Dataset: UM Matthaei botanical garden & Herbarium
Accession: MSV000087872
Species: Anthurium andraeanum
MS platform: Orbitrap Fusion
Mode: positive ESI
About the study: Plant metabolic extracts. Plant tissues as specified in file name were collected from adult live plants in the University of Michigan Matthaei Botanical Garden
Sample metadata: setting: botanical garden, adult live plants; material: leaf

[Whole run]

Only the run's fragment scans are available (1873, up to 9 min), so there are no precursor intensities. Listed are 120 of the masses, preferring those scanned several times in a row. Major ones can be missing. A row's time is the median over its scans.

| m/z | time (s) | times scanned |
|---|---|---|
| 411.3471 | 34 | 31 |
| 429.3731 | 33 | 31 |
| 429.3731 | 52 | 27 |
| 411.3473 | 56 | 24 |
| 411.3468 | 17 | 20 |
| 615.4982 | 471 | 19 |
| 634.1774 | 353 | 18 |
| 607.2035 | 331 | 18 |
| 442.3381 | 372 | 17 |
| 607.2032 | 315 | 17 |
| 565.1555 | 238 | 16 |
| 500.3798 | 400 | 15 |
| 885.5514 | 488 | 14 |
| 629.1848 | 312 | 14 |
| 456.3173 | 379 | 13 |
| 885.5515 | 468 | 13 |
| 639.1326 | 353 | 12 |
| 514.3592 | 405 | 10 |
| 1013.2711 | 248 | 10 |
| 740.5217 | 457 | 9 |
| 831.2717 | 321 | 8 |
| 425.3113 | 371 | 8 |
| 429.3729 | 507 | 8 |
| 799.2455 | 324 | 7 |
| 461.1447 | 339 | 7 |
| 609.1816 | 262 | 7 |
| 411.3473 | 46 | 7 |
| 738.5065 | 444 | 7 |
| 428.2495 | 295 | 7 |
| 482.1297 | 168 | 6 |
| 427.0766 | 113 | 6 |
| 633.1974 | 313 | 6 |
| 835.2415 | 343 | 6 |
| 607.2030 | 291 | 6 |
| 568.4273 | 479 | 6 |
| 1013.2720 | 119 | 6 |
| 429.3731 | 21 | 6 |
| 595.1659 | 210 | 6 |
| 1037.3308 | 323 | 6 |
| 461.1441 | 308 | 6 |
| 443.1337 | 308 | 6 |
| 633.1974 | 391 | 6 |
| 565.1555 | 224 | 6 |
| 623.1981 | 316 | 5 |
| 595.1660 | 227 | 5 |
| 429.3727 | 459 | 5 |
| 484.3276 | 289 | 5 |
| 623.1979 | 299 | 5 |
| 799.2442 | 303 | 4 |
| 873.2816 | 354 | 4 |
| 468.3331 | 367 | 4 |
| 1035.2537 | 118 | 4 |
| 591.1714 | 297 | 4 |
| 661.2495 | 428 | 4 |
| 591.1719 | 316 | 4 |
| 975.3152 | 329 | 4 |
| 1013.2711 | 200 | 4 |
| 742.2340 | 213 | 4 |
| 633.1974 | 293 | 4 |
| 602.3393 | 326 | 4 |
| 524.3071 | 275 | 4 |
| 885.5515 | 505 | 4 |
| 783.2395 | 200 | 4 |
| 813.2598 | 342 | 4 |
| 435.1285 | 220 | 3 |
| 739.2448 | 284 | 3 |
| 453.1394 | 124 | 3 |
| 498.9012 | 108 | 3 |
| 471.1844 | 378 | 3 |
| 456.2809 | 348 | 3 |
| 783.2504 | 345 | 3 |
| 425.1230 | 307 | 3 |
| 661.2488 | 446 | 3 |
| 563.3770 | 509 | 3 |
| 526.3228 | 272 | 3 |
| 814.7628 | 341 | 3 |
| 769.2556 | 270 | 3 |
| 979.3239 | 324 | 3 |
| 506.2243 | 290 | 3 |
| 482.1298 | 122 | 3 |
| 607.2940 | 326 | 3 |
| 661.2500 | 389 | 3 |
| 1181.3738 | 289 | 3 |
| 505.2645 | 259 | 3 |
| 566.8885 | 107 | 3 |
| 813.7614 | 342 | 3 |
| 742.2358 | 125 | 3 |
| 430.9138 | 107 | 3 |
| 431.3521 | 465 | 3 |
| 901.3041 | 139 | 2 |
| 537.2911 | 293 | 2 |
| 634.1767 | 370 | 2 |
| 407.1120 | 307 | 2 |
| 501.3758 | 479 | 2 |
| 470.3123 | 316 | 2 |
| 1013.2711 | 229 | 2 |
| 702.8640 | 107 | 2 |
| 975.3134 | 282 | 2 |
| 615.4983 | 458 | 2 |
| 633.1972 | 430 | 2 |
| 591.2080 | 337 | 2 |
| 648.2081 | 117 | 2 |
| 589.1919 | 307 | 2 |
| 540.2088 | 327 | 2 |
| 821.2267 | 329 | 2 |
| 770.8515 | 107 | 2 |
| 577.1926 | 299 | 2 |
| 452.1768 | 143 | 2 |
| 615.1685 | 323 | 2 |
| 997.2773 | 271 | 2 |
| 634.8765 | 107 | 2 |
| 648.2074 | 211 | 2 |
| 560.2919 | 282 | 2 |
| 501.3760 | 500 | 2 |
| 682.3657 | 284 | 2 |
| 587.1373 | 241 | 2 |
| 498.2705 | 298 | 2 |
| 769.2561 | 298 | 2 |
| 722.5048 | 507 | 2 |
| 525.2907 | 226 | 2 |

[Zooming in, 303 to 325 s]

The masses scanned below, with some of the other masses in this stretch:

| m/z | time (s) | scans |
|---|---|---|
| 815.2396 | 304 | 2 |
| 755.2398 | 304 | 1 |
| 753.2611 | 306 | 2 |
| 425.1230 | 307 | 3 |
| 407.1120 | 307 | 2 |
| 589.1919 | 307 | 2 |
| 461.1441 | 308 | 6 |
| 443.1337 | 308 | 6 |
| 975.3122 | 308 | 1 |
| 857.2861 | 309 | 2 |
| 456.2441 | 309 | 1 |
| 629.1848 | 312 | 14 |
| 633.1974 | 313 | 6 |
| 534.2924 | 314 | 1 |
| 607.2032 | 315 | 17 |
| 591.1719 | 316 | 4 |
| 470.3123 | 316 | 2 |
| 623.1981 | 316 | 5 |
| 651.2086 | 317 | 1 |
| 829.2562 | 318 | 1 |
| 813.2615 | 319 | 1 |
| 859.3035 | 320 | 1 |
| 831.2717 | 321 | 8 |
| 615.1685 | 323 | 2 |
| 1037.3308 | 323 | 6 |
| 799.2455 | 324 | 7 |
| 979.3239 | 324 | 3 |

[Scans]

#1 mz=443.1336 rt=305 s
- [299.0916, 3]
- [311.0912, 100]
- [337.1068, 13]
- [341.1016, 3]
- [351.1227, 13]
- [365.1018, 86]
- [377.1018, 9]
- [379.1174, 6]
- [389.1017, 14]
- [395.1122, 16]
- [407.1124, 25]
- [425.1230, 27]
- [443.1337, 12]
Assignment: Composition C23H23O9+; not identified further. Possibly formed in the source. Estimated probability 0.99.
Fragment ions:
  311.0912 = C18H15O5+
  337.1068 = C20H17O5+
  351.1227 = C21H19O5+
  365.1018 = C21H17O6+
  377.1018 = C22H17O6+
  379.1174 = C22H19O6+
  389.1017 = C23H17O6+
  395.1122 = C22H19O7+
  407.1124 = C23H19O7+
  425.1230 = C23H21O8+
  443.1337 = C23H23O9+ (precursor)

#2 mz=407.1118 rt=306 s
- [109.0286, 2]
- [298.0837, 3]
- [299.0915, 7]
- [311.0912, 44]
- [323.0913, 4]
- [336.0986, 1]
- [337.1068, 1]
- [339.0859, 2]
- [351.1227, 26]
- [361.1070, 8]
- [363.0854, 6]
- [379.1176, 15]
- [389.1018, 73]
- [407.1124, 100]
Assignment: Composition C23H19O7+; not identified further. Estimated probability 0.94.
Fragment ions:
  299.0915 = C17H15O5+
  311.0912 = C18H15O5+
  323.0913 = C19H15O5+
  351.1227 = C21H19O5+
  361.1070 = C22H17O5+
  363.0854 = C21H15O6+
  379.1176 = C22H19O6+
  389.1018 = C23H17O6+
  407.1124 = C23H19O7+ (precursor)

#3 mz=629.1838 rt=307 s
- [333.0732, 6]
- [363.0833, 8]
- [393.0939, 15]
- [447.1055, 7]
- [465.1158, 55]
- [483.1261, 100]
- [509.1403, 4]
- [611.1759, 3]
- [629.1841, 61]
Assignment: [M+Na]+ of C29H34O14: embinin, COc1ccc(-c2cc(=O)c3c(O)c(C4OC(CO)C(O)C(O)C4OC4OC(C)C(O)C(O)C4O)c(OC)cc3o2)cc1, or an isomer much like it. Estimated probability 0.96.
Fragment ions:
  333.0732 = C18H14NaO5+
  363.0833 = C19H16NaO6+
  393.0939 = C20H18NaO7+
  447.1055 = C23H20NaO8+
  465.1158 = C23H22NaO9+
  483.1261 = C23H24NaO10+
  629.1841 = C29H34NaO14+ (precursor)
Ranked candidates for C29H34O14 [M+Na]+:
  embinin, COc1ccc(-c2cc(=O)c3c(O)c(C4OC(CO)C(O)C(O)C4OC4OC(C)C(O)C(O)C4O)c(OC)cc3o2)cc1 (38%)
  other (62%)

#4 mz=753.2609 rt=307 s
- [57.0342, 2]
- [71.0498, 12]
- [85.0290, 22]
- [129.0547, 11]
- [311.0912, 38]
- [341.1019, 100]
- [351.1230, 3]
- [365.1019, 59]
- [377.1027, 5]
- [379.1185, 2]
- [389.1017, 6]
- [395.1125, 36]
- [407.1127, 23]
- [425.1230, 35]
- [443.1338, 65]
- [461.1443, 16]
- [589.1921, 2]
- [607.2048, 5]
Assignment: Ion C35H45O18+, likely [M+H]+ of C35H44O18; structure open. Estimated probability 0.99.
Fragment ions:
  71.0498 = C4H7O+
  85.0290 = C4H5O2+
  129.0547 = C6H9O3+
  311.0912 = C18H15O5+
  341.1019 = C19H17O6+
  365.1019 = C21H17O6+
  377.1027 = C22H17O6+
  389.1017 = C23H17O6+
  395.1125 = C22H19O7+
  407.1127 = C23H19O7+
  425.1230 = C23H21O8+
  443.1338 = C23H23O9+
  461.1443 = C23H25O10+
  607.2048 = C29H35O14+

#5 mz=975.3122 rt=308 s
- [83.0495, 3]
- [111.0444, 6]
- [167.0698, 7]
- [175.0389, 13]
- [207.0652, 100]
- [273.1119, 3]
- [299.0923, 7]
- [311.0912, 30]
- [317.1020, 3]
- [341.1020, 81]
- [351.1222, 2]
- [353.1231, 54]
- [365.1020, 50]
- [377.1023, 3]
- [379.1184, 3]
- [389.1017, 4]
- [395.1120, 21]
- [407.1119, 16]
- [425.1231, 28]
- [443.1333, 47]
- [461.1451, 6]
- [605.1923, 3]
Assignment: Tentative composition C46H55O23+. This scan alone may not settle the call. Estimated probability 0.70.
Fragment ions:
  111.0444 = C6H7O2+
  167.0698 = C9H11O3+
  175.0389 = C10H7O3+
  207.0652 = C11H11O4+
  299.0923 = C17H15O5+
  311.0912 = C18H15O5+
  341.1020 = C19H17O6+
  353.1231 = C17H21O8+
  365.1020 = C21H17O6+
  395.1120 = C22H19O7+
  407.1119 = C23H19O7+
  425.1231 = C23H21O8+
  443.1333 = C23H23O9+
  461.1451 = C23H25O10+

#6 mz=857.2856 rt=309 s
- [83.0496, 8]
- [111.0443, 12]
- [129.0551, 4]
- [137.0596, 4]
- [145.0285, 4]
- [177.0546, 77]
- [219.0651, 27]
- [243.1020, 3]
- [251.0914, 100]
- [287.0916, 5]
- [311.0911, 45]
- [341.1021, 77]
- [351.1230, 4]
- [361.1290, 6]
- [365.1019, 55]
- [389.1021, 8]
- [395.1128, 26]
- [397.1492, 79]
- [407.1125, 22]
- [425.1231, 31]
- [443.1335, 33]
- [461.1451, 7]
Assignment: Tentative composition C40H50NaO19+. Another ion of the same compound would help confirm this. Estimated probability 0.52.
Fragment ions:
  83.0496 = C5H7O+
  111.0443 = C6H7O2+
  129.0551 = C6H9O3+
  145.0285 = C9H5O2+
  177.0546 = C10H9O3+
  219.0651 = C12H11O4+
  251.0914 = C13H15O5+
  287.0916 = C16H15O5+
  311.0911 = C18H15O5+
  341.1021 = C19H17O6+
  361.1290 = C19H21O7+
  365.1019 = C21H17O6+
  389.1021 = C23H17O6+
  395.1128 = C22H19O7+
  397.1492 = C19H25O9+
  407.1125 = C23H19O7+
  425.1231 = C23H21O8+
  443.1335 = C23H23O9+
  461.1451 = C23H25O10+

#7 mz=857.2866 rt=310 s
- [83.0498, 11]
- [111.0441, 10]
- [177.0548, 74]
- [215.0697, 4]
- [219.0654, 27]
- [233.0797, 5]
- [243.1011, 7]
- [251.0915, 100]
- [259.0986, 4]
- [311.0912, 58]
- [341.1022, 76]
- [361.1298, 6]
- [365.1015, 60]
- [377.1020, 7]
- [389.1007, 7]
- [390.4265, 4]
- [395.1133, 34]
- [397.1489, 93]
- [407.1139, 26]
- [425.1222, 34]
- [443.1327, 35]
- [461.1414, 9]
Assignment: Small ions: 111.0441 C6H7O2+, 83.0498 C5H7O+. Formula: undetermined. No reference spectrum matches.

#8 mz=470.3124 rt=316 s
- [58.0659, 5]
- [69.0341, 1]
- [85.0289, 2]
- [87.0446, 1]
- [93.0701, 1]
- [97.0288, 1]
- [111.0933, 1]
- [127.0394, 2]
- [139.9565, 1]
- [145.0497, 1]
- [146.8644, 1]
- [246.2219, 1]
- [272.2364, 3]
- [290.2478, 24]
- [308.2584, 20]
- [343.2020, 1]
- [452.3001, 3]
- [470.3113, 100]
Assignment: Ion C25H44NO7+, likely [M+H]+ of C25H43NO7; structure open. Estimated probability 0.74.
Fragment ions:
  58.0659 = C3H8N+
  85.0289 = C4H5O2+
  97.0288 = C5H5O2+
  127.0394 = C6H7O3+
  145.0497 = C6H9O4+
  272.2364 = C19H30N+
  290.2478 = C19H32NO+
  308.2584 = C19H34NO2+
  452.3001 = C25H42NO6+
  470.3113 = C25H44NO7+ (precursor)

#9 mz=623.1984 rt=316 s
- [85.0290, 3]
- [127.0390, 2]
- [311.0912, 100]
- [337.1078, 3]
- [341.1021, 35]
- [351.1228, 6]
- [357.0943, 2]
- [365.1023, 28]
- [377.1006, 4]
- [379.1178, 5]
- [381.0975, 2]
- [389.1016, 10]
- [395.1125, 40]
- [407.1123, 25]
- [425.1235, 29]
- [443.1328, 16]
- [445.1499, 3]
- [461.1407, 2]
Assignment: [M+H]+ of C29H34O15; a weak lead is COc1ccc(-c2cc(=O)c3c(O)c(C4OC(CO)C(O)C(O)C4OC4OC(CO)C(O)C(O)C4O)c(OC)cc3o2)cc1 or something close to it. Estimated probability 0.53.
Fragment ions:
  311.0912 = C18H15O5+
  341.1021 = C19H17O6+
  351.1228 = C21H19O5+
  365.1023 = C21H17O6+
  379.1178 = C22H19O6+
  395.1125 = C22H19O7+
  425.1235 = C23H21O8+
  443.1328 = C23H23O9+

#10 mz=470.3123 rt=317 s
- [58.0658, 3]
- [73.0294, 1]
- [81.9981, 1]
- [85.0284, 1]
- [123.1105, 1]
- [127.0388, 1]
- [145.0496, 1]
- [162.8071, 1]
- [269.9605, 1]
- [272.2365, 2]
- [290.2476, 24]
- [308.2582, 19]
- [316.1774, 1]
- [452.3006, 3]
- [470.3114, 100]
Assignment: Ion C25H44NO7+, likely [M+H]+ of C25H43NO7; structure open. Estimated probability 0.74.
Fragment ions:
  58.0658 = C3H8N+
  85.0284 = C4H5O2+
  127.0388 = C6H7O3+
  145.0496 = C6H9O4+
  272.2365 = C19H30N+
  290.2476 = C19H32NO+
  308.2582 = C19H34NO2+
  452.3006 = C25H42NO6+
  470.3114 = C25H44NO7+ (precursor)

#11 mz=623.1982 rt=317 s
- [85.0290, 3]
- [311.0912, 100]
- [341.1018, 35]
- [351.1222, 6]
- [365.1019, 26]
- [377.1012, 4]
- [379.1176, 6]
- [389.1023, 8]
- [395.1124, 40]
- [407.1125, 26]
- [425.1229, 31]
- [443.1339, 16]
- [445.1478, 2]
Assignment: [M+H]+ of C29H34O15; a weak lead is COc1ccc(-c2cc(=O)c3c(O)c(C4OC(CO)C(O)C(O)C4OC4OC(CO)C(O)C(O)C4O)c(OC)cc3o2)cc1 or something close to it. Estimated probability 0.53. Class: Flavonoids.
Fragment ions:
  311.0912 = C18H15O5+
  341.1018 = C19H17O6+
  351.1222 = C21H19O5+
  365.1019 = C21H17O6+
  379.1176 = C22H19O6+
  395.1124 = C22H19O7+
  425.1229 = C23H21O8+
  443.1339 = C23H23O9+

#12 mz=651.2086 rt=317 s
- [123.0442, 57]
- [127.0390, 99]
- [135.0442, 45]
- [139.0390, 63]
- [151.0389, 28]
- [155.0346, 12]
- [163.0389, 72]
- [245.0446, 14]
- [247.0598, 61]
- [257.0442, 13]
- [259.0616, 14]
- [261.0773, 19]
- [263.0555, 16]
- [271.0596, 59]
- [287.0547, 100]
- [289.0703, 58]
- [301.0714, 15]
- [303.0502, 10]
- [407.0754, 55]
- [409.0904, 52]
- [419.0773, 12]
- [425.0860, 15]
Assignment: Ion C34H35O13+, likely [M+H]+ of C34H34O13; structure open. This scan alone may not settle the call. Estimated probability 0.81.
Fragment ions:
  123.0442 = C7H7O2+
  127.0390 = C6H7O3+
  135.0442 = C8H7O2+
  139.0390 = C7H7O3+
  151.0389 = C8H7O3+
  155.0346 = C7H7O4+
  163.0389 = C9H7O3+
  245.0446 = C13H9O5+
  247.0598 = C13H11O5+
  257.0442 = C14H9O5+
  263.0555 = C13H11O6+
  271.0596 = C15H11O5+
  287.0547 = C15H11O6+
  289.0703 = C15H13O6+
  301.0714 = C16H13O6+
  303.0502 = C15H11O7+
  407.0754 = C22H15O8+
  419.0773 = C23H15O8+
  425.0860 = C22H17O9+

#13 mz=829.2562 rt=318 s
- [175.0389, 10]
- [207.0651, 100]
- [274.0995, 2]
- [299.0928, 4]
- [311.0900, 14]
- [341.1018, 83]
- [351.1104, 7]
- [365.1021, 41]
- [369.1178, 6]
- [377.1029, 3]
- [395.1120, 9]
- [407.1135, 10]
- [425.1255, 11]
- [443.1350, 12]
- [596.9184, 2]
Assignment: Tentative composition C40H45O19+. Estimated probability 0.87.
Fragment ions:
  175.0389 = C10H7O3+
  207.0651 = C11H11O4+
  341.1018 = C19H17O6+
  365.1021 = C21H17O6+
  369.1178 = C17H21O9+
  395.1120 = C22H19O7+
  407.1135 = C23H19O7+
  443.1350 = C23H23O9+

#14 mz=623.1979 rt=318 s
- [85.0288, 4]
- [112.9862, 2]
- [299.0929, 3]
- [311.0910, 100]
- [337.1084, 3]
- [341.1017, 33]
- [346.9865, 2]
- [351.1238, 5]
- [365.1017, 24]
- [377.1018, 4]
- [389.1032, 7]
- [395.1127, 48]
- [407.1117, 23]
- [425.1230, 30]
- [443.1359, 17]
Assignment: [M+H]+ of C29H34O15; a weak lead is COc1ccc(-c2cc(=O)c3c(O)c(C4OC(CO)C(O)C(O)C4OC4OC(CO)C(O)C(O)C4O)c(OC)cc3o2)cc1 or something close to it. Estimated probability 0.53.
Fragment ions:
  85.0288 = C4H5O2+
  311.0910 = C18H15O5+
  341.1017 = C19H17O6+
  351.1238 = C21H19O5+
  365.1017 = C21H17O6+
  395.1127 = C22H19O7+
  425.1230 = C23H21O8+
  443.1359 = C23H23O9+

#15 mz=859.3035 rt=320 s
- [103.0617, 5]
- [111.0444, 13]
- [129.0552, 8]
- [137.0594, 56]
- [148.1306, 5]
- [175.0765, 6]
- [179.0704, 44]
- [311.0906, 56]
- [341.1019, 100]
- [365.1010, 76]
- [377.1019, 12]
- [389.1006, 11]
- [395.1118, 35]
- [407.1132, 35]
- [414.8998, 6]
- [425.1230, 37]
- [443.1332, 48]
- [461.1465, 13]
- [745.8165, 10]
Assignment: Small ions: 129.0552 C6H9O3+, 111.0444 C6H7O2+. Formula: undetermined. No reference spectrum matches.

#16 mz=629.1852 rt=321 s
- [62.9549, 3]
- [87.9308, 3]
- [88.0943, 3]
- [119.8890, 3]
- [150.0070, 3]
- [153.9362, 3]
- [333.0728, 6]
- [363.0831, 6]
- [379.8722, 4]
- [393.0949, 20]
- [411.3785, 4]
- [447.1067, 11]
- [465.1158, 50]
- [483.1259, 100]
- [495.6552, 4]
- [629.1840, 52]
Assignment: [M+Na]+ of C29H34O14: embinin, COc1ccc(-c2cc(=O)c3c(O)c(C4OC(CO)C(O)C(O)C4OC4OC(C)C(O)C(O)C4O)c(OC)cc3o2)cc1, or an isomer much like it. Estimated probability 0.95.
Fragment ions:
  333.0728 = C18H14NaO5+
  363.0831 = C19H16NaO6+
  393.0949 = C20H18NaO7+
  447.1067 = C23H20NaO8+
  465.1158 = C23H22NaO9+
  483.1259 = C23H24NaO10+
  629.1840 = C29H34NaO14+ (precursor)
Ranked candidates for C29H34O14 [M+Na]+:
  embinin, COc1ccc(-c2cc(=O)c3c(O)c(C4OC(CO)C(O)C(O)C4OC4OC(C)C(O)C(O)C4O)c(OC)cc3o2)cc1 (38%)
  other (62%)

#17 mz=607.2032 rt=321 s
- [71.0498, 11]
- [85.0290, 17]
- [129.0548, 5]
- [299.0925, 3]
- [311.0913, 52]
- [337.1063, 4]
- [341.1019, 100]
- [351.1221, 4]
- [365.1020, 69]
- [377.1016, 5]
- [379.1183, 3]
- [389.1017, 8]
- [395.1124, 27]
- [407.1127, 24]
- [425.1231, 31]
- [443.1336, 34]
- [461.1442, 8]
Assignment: This mass peaks at the same time as that of scan 3, and the two masses fit one molecule, C29H34O14, as [M+Na]+ there and [M+H]+ here. [M+H]+ of embinin (C29H34O14); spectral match. COc1ccc(-c2cc(=O)c3c(O)c(C4OC(CO)C(O)C(O)C4OC4OC(C)C(O)C(O)C4O)c(OC)cc3o2)cc1 Regioisomers cannot be ruled out by MS2.
Fragment ions:
  71.0498 = C4H7O+
  85.0290 = C4H5O2+
  129.0548 = C6H9O3+
  299.0925 = C17H15O5+
  311.0913 = C18H15O5+
  337.1063 = C20H17O5+
  341.1019 = C19H17O6+
  351.1221 = C21H19O5+
  365.1020 = C21H17O6+
  379.1183 = C22H19O6+
  395.1124 = C22H19O7+
  425.1231 = C23H21O8+
  443.1336 = C23H23O9+

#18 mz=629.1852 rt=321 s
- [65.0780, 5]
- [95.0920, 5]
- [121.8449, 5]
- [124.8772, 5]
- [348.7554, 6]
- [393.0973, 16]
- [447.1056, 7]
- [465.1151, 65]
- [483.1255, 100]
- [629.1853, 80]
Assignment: [M+Na]+ of C29H34O14: embinin, COc1ccc(-c2cc(=O)c3c(O)c(C4OC(CO)C(O)C(O)C4OC4OC(C)C(O)C(O)C4O)c(OC)cc3o2)cc1, or an isomer much like it. Estimated probability 0.95. Class: Flavonoids.
Fragment ions:
  393.0973 = C22H17O7+
  447.1056 = C23H20NaO8+
  465.1151 = C23H22NaO9+
  483.1255 = C23H24NaO10+
  629.1853 = C29H34NaO14+ (precursor)
Ranked candidates for C29H34O14 [M+Na]+:
  embinin, COc1ccc(-c2cc(=O)c3c(O)c(C4OC(CO)C(O)C(O)C4OC4OC(C)C(O)C(O)C4O)c(OC)cc3o2)cc1 (38%)
  other (62%)

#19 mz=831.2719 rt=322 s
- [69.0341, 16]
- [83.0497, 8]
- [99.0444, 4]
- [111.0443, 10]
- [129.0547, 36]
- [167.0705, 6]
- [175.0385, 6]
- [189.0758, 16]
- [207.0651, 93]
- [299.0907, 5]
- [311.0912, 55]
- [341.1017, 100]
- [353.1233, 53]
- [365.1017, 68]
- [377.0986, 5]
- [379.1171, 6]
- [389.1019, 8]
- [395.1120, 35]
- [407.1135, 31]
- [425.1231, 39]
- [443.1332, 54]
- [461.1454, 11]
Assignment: Ion C40H47O19+, likely [M+H]+ of C40H46O19; structure open. Estimated probability 0.94. Class: Flavonoids.
Fragment ions:
  69.0341 = C4H5O+
  83.0497 = C5H7O+
  99.0444 = C5H7O2+
  111.0443 = C6H7O2+
  129.0547 = C6H9O3+
  167.0705 = C9H11O3+
  175.0385 = C10H7O3+
  189.0758 = C8H13O5+
  207.0651 = C11H11O4+
  299.0907 = C17H15O5+
  311.0912 = C18H15O5+
  341.1017 = C19H17O6+
  353.1233 = C17H21O8+
  365.1017 = C21H17O6+
  379.1171 = C22H19O6+
  389.1019 = C23H17O6+
  395.1120 = C22H19O7+
  407.1135 = C23H19O7+
  425.1231 = C23H21O8+
  443.1332 = C23H23O9+
  461.1454 = C23H25O10+

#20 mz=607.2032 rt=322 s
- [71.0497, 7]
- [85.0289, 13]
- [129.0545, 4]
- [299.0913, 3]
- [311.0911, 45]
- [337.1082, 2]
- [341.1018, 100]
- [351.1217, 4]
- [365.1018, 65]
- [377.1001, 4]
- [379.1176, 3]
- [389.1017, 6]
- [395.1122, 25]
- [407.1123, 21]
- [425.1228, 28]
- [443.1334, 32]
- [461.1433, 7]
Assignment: This mass peaks at the same time as that of scan 3, and the two masses fit one molecule, C29H34O14, as [M+Na]+ there and [M+H]+ here. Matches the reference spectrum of embinin. Formula C29H34O14, ion [M+H]+, structure COc1ccc(-c2cc(=O)c3c(O)c(C4OC(CO)C(O)C(O)C4OC4OC(C)C(O)C(O)C4O)c(OC)cc3o2)cc1. Isomers are not excluded.
Fragment ions:
  71.0497 = C4H7O+
  85.0289 = C4H5O2+
  129.0545 = C6H9O3+
  299.0913 = C17H15O5+
  311.0911 = C18H15O5+
  337.1082 = C20H17O5+
  341.1018 = C19H17O6+
  351.1217 = C21H19O5+
  365.1018 = C21H17O6+
  379.1176 = C22H19O6+
  395.1122 = C22H19O7+
  425.1228 = C23H21O8+
  443.1334 = C23H23O9+

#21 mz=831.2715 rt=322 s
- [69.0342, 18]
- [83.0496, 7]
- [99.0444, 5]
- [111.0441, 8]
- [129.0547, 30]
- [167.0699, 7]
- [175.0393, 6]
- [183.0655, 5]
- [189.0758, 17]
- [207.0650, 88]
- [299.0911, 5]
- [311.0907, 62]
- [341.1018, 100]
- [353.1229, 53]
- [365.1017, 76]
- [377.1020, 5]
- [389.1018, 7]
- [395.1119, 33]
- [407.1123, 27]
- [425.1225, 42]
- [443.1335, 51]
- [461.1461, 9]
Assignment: Ion C40H47O19+, likely [M+H]+ of C40H46O19; structure open. Estimated probability 0.93.
Fragment ions:
  69.0342 = C4H5O+
  83.0496 = C5H7O+
  99.0444 = C5H7O2+
  111.0441 = C6H7O2+
  129.0547 = C6H9O3+
  167.0699 = C9H11O3+
  175.0393 = C10H7O3+
  183.0655 = C9H11O4+
  189.0758 = C8H13O5+
  207.0650 = C11H11O4+
  299.0911 = C17H15O5+
  311.0907 = C18H15O5+
  341.1018 = C19H17O6+
  353.1229 = C17H21O8+
  365.1017 = C21H17O6+
  377.1020 = C22H17O6+
  389.1018 = C23H17O6+
  395.1119 = C22H19O7+
  407.1123 = C23H19O7+
  425.1225 = C23H21O8+
  443.1335 = C23H23O9+
  461.1461 = C23H25O10+

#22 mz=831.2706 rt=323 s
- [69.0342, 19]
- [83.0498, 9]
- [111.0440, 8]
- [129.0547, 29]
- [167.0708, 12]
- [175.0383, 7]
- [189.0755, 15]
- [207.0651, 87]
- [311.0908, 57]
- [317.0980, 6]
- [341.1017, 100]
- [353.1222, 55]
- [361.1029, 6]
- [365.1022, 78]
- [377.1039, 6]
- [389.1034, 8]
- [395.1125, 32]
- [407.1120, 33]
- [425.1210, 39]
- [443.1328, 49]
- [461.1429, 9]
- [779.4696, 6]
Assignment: Ion C40H47O19+, likely [M+H]+ of C40H46O19; structure open. Estimated probability 0.92.
Fragment ions:
  69.0342 = C4H5O+
  83.0498 = C5H7O+
  111.0440 = C6H7O2+
  129.0547 = C6H9O3+
  167.0708 = C9H11O3+
  175.0383 = C10H7O3+
  189.0755 = C8H13O5+
  207.0651 = C11H11O4+
  311.0908 = C18H15O5+
  341.1017 = C19H17O6+
  353.1222 = C17H21O8+
  365.1022 = C21H17O6+
  389.1034 = C23H17O6+
  395.1125 = C22H19O7+
  407.1120 = C23H19O7+
  443.1328 = C23H23O9+
  461.1429 = C23H25O10+

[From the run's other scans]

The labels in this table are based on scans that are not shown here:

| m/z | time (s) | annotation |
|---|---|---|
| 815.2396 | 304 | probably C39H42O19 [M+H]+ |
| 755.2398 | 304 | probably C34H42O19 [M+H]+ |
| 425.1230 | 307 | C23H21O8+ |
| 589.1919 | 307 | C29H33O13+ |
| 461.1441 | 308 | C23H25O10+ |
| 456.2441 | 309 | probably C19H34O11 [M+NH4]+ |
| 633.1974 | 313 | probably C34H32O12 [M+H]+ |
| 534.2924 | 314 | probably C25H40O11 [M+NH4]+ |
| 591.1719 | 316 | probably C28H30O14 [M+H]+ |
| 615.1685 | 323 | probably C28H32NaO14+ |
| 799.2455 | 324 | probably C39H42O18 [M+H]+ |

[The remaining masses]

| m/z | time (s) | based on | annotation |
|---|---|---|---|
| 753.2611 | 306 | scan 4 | probably C35H44O18 [M+H]+ |
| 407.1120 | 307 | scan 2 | C23H19O7+ |
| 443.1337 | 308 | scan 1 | C23H23O9+ |
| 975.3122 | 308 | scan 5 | tentatively C46H55O23+ |
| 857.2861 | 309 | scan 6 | tentatively C40H50NaO19+ |
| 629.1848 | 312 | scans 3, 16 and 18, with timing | probably [M+Na]+ of the molecule that gives 607.2032 (putatively embinin or an isomer) |
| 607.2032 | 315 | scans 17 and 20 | putatively embinin or an isomer, C29H34O14 [M+H]+ |
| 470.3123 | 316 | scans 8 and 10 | probably C25H43NO7 [M+H]+ |
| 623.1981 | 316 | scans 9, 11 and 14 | tentatively COc1ccc(-c2cc(=O)c3c(O)c(C4OC(CO)C(O)C(O)C4OC4OC(CO)C(O)C(O)C4O)c(OC)cc3o2)cc1 or an isomer, C29H34O15 [M+H]+ |
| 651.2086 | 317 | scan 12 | probably C34H34O13 [M+H]+ |
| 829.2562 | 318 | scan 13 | tentatively C40H45O19+ |
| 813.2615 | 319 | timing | probably [M+H-H2O]+ of the molecule that gives 831.2717 (C40H46O19) |
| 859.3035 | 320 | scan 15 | unlabelled |
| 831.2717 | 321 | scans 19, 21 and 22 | probably C40H46O19 [M+H]+ |
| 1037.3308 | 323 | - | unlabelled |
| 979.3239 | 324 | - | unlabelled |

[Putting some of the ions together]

- At 315 s, 2 masses probably come from one molecule, putatively embinin or an isomer (C29H34O14): 607.2032 [M+H]+ and 629.1848 [M+Na]+.
- At 321 s, 2 masses probably come from one molecule, C40H46O19: 831.2717 [M+H]+ and 813.2615 [M+H-H2O]+.